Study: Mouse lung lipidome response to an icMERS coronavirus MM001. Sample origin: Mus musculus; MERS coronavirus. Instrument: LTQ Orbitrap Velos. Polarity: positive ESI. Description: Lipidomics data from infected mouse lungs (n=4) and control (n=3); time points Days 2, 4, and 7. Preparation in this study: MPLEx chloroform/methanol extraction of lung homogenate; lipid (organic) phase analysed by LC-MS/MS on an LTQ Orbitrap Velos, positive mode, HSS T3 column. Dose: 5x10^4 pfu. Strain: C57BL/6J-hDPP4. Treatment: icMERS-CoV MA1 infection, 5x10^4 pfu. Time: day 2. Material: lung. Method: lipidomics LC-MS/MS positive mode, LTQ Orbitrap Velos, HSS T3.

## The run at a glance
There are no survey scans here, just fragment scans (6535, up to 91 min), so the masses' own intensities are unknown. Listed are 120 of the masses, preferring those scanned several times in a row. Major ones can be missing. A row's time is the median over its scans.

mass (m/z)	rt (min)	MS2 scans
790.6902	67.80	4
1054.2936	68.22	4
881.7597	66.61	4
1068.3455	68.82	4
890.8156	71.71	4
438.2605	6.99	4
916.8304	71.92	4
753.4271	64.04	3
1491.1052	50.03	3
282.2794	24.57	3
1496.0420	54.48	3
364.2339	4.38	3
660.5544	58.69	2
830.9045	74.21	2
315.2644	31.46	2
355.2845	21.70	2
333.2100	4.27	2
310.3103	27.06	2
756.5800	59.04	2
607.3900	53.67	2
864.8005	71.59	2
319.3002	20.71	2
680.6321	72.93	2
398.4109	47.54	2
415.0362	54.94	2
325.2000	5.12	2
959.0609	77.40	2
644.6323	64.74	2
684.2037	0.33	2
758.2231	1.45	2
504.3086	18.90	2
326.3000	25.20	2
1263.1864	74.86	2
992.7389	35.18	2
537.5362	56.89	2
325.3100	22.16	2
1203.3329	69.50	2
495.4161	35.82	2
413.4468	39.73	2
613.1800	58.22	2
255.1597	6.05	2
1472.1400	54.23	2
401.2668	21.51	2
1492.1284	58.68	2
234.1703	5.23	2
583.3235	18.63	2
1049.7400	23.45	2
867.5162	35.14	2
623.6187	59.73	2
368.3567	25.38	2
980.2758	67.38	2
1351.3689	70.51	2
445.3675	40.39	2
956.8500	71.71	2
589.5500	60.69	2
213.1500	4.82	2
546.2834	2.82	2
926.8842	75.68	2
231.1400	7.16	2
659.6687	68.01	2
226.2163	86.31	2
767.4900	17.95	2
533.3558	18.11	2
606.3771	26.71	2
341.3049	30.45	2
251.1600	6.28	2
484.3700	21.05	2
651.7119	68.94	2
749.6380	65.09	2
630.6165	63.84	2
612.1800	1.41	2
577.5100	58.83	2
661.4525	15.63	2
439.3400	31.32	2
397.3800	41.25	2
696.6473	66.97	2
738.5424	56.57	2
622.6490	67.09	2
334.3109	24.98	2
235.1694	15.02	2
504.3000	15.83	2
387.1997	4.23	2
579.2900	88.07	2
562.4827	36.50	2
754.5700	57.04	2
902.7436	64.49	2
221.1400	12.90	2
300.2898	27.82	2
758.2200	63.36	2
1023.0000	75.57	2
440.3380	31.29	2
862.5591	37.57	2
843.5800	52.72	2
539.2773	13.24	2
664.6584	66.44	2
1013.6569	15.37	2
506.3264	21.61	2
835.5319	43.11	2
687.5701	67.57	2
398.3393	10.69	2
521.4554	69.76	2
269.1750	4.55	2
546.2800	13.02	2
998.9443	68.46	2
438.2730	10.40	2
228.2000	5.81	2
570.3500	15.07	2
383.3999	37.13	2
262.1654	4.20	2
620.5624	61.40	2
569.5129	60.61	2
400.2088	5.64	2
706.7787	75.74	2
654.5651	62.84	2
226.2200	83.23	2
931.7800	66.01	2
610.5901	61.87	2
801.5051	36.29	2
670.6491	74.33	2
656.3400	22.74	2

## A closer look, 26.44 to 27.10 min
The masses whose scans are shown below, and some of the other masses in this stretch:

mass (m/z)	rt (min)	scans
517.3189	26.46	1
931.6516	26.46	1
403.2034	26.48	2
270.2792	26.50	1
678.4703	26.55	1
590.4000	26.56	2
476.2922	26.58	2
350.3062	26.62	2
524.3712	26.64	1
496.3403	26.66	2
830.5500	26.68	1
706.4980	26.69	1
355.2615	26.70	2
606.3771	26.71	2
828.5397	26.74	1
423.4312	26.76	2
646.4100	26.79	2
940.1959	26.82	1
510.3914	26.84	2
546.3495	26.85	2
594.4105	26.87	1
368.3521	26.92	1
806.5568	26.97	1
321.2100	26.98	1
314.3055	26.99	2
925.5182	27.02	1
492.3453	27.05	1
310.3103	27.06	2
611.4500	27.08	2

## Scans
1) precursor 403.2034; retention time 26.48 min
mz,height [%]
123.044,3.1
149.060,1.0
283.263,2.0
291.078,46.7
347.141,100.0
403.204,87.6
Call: Mass differences fit C4H8 to 347.141. Assigned product ions: 347.141 C19H24O4P+, 291.078 C15H16O4P+. Best ion formula, uncertain: C23H32O4P+.
Possible structures for C23H31O4P [M+H]+ (probability): Cc1cc2c(c(C(C)(C)C)c1)OP(=O)(O)Oc1c(cc(C)cc1C(C)(C)C)C2, p=0.31 | something else, p=0.69

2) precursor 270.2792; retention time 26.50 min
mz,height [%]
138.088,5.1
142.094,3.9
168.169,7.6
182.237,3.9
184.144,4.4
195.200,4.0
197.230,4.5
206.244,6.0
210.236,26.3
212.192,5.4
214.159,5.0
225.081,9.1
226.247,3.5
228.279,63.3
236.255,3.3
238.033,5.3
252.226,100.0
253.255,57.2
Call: Best ion formula, uncertain: C17H36NO+.

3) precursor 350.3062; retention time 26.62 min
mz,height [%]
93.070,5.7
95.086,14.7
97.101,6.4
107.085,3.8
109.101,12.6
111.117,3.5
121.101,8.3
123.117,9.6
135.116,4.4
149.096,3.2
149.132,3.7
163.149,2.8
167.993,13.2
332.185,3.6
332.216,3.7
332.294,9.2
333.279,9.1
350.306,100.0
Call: Mass differences fit NH3 to 333.279. Assigned ions: 109.101 C8H13+, 95.086 C7H11+. A weak lead: NAE 20:3, C22H39NO2, [M+H]+.

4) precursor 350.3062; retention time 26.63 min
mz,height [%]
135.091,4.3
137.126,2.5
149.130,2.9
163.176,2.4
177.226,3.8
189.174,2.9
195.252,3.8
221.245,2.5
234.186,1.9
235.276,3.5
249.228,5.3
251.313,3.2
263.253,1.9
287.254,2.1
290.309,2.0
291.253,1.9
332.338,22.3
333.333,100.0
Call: Composition C22H40NO2+; not identified further. A better scan would help confirm this. Some main peaks are unassigned, so the spectrum may be mixed.

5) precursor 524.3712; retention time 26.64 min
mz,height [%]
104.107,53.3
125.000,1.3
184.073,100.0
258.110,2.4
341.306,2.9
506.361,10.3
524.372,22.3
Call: Fragments: 506.361 C26H53NO6P+, 184.073 C5H15NO4P+, 104.107 C5H14NO+. [M+H]+ of LPC 18:0, C26H54NO7P (rule-based lipid annotation). Branching and the place of the chain on the backbone are not determined.

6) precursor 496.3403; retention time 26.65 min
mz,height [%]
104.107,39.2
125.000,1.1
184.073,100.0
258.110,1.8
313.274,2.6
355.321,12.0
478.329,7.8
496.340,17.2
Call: Peaks explained: 478.329 C24H49NO6P+, 355.321 C22H43O3+, 184.073 C5H15NO4P+, 104.107 C5H14NO+. Composition C24H51NO7P+; not identified further. Class: Glycerophospholipids.

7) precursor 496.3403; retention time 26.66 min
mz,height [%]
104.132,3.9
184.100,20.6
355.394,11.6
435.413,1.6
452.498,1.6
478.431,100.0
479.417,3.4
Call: Composition C24H51NO7P+; not identified further. A better scan would help confirm this. Some main peaks are unassigned, so the spectrum may be mixed.

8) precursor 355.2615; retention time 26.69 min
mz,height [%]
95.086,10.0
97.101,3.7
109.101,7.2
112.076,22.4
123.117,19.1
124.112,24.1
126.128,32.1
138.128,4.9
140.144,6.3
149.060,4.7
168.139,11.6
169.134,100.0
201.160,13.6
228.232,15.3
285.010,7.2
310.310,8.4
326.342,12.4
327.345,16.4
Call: Composition C22H36NaO2+; not identified further. Another ion of the same compound would help confirm this.

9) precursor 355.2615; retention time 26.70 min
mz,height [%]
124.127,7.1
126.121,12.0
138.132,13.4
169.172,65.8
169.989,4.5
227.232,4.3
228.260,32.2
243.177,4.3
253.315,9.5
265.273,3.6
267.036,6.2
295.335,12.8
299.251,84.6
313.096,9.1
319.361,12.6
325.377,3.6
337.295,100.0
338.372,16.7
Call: Composition C22H36NaO2+; not identified further. Another ion of the same compound would help confirm this. Some main peaks are unassigned, so the spectrum may be mixed.

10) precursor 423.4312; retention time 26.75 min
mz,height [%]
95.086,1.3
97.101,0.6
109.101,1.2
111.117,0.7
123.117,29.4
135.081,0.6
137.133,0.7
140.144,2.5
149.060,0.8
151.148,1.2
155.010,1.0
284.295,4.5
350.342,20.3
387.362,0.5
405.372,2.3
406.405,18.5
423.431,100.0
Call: Mass differences fit NH3 to 406.405. Fragments: 350.342 C23H44NO+, 123.117 C9H15+. Tentatively N-(2,2,6,6-tetramethylpiperidin-4-yl)octadecanamide, CCCCCCCCCCCCCCCCCC(=O)NC1CC(C)(C)NC(C)(C)C1 or a related isomer (C27H54N2O, [M+H]+). Class: Fatty Acyls.

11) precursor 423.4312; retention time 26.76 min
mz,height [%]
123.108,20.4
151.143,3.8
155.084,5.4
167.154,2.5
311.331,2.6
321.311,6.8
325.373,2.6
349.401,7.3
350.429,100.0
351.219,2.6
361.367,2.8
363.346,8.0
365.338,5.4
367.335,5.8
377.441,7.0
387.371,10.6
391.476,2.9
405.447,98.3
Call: Composition C27H55N2O+; not identified further. A better scan would help confirm this.

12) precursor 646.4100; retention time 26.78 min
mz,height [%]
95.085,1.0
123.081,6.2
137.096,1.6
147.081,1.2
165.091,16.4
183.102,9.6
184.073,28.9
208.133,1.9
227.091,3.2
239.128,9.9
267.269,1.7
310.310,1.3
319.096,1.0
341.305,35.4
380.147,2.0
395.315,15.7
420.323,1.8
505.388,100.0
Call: Mass differences fit C2H8NO4P to 505.388. Assigned ions: 505.388 C31H53O5+, 395.315 C24H43O4+, 341.305 C21H41O3+, 239.128 C13H19O4+, 184.073 C5H15NO4P+, 165.091 C10H13O2+. Best ion formula, uncertain: C33H61NO9P+.

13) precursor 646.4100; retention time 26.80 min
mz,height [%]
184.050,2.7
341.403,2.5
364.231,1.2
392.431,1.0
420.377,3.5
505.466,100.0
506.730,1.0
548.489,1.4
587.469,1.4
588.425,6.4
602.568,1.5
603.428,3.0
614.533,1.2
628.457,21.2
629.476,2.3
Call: Best ion formula, uncertain: C33H61NO9P+. A better scan would help confirm this. Some main peaks are unassigned, so the spectrum may be mixed.

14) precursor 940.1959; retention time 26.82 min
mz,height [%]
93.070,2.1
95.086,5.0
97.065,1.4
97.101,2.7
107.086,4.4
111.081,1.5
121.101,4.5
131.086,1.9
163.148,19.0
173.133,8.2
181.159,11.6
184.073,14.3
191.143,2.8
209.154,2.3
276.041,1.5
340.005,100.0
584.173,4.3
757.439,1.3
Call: Low-mass fragments fit 173.133 C13H17+, 163.148 C12H19+. No formula scored well. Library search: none.

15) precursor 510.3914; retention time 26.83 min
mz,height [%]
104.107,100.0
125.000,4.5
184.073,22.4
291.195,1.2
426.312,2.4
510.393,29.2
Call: Assigned product ions: 184.073 C5H15NO4P+, 104.107 C5H14NO+. Likely the lipid LPC O-18:0 (C26H56NO6P, [M+H]+).

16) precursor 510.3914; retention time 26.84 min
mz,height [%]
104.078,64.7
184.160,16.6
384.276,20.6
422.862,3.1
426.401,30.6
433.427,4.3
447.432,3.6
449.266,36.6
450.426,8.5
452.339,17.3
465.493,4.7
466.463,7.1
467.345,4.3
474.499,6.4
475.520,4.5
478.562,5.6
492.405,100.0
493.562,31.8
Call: Composition C26H57NO6P+; not identified further. A better scan would help confirm this. Some main peaks are unassigned, so the spectrum may be mixed.

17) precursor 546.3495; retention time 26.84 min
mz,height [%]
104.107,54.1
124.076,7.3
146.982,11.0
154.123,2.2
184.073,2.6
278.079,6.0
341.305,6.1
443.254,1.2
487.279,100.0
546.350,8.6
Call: The precursor loses C3H9N (trimethylamine) to 487.279. Diagnostic: 104.107 choline. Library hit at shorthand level: LPC 18:0 | C26H54NO7P | [M+Na]+. The spectrum gives chain length, not branching or attachment site. Belongs to lysophosphatidylcholine.

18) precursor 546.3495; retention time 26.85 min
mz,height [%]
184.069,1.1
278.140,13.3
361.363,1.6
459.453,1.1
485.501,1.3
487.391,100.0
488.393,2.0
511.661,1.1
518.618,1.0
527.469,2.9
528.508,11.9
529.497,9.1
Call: Composition C26H54NNaO7P+; not identified further. A better scan would help confirm this. Some main peaks are unassigned, so the spectrum may be mixed.

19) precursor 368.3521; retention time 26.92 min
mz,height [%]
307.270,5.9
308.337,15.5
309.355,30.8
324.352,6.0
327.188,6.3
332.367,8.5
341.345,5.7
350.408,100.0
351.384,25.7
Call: Best ion formula, uncertain: C23H46NO2+.

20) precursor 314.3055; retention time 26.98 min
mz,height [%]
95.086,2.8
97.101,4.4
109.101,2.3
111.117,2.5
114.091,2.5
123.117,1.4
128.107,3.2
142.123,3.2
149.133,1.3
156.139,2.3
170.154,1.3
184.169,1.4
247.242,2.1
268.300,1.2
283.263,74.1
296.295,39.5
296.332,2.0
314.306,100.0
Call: Fragments: 296.295 C19H38NO+, 283.263 C18H35O2+, 142.123 C8H16NO+, 97.101 C7H13+. C19H40NO2+; most likely C19H39NO2 as [M+H]+. No structure assigned.

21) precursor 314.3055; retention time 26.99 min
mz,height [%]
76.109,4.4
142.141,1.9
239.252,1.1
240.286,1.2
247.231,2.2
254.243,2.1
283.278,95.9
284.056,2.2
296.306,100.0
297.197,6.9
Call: Best ion formula, uncertain: C19H40NO2+. Some main peaks are unassigned, so the spectrum may be mixed.

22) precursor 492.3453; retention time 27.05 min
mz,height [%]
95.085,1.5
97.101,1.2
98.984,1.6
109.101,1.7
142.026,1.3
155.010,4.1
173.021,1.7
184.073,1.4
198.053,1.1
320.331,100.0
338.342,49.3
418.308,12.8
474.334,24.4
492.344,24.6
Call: Fragments: 474.334 C25H49NO5P+, 418.308 C22H45NO4P+, 338.342 C22H44NO+, 320.331 C22H42N+. Lipid LPE O-20:2 (C25H50NO6P, [M+H]+); chains and positions are not fixed.

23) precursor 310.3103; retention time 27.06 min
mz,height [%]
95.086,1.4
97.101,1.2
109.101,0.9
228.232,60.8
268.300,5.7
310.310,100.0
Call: Fragments: 268.300 C18H38N+, 228.232 C14H30NO+. C20H40NO+; most likely C20H39NO as [M+H]+. No structure assigned.
Possible structures for C20H39NO [M+H]+ (probability): N-cyclohexyltetradecanamide, CCCCCCCCCCCCCC(=O)NC1CCCCC1, p=0.35 | something else, p=0.65

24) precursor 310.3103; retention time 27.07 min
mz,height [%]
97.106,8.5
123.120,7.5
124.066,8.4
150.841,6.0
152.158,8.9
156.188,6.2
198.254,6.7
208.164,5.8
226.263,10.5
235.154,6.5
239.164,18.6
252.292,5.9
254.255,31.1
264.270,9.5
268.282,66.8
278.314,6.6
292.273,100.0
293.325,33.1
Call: Composition C20H40NO+; not identified further. A better scan would help confirm this.

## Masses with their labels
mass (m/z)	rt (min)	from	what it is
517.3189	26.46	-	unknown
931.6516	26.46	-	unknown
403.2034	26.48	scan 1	tentatively C23H32O4P+
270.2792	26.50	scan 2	tentatively C17H36NO+
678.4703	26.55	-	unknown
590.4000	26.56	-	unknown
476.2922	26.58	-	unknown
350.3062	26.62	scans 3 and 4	tentatively NAE 20:3, C22H39NO2 [M+H]+
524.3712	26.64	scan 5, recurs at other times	LPC 18:0, C26H54NO7P [M+H]+ (perhaps background, or a peak's tail)
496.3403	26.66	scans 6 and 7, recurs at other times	C24H51NO7P+ (perhaps background, or a peak's tail)
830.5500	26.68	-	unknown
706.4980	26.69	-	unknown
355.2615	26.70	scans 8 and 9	probably C22H36NaO2+
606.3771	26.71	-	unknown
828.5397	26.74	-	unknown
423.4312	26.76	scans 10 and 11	tentatively N-(2,2,6,6-tetramethylpiperidin-4-yl)octadecanamide or an isomer, C27H54N2O [M+H]+, usually a lab contaminant
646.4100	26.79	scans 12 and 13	tentatively C33H61NO9P+
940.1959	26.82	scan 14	unknown
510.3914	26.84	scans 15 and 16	likely LPC O-18:0, C26H56NO6P [M+H]+
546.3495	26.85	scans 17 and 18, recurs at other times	putatively LPC 18:0, C26H54NO7P [M+Na]+ (perhaps background, or a peak's tail)
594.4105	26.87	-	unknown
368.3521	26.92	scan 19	tentatively C23H46NO2+
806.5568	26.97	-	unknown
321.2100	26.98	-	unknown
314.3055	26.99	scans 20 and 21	probably C19H39NO2 [M+H]+
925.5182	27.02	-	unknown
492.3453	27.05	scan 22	LPE O-20:2, C25H50NO6P [M+H]+
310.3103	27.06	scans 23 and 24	probably C20H39NO [M+H]+
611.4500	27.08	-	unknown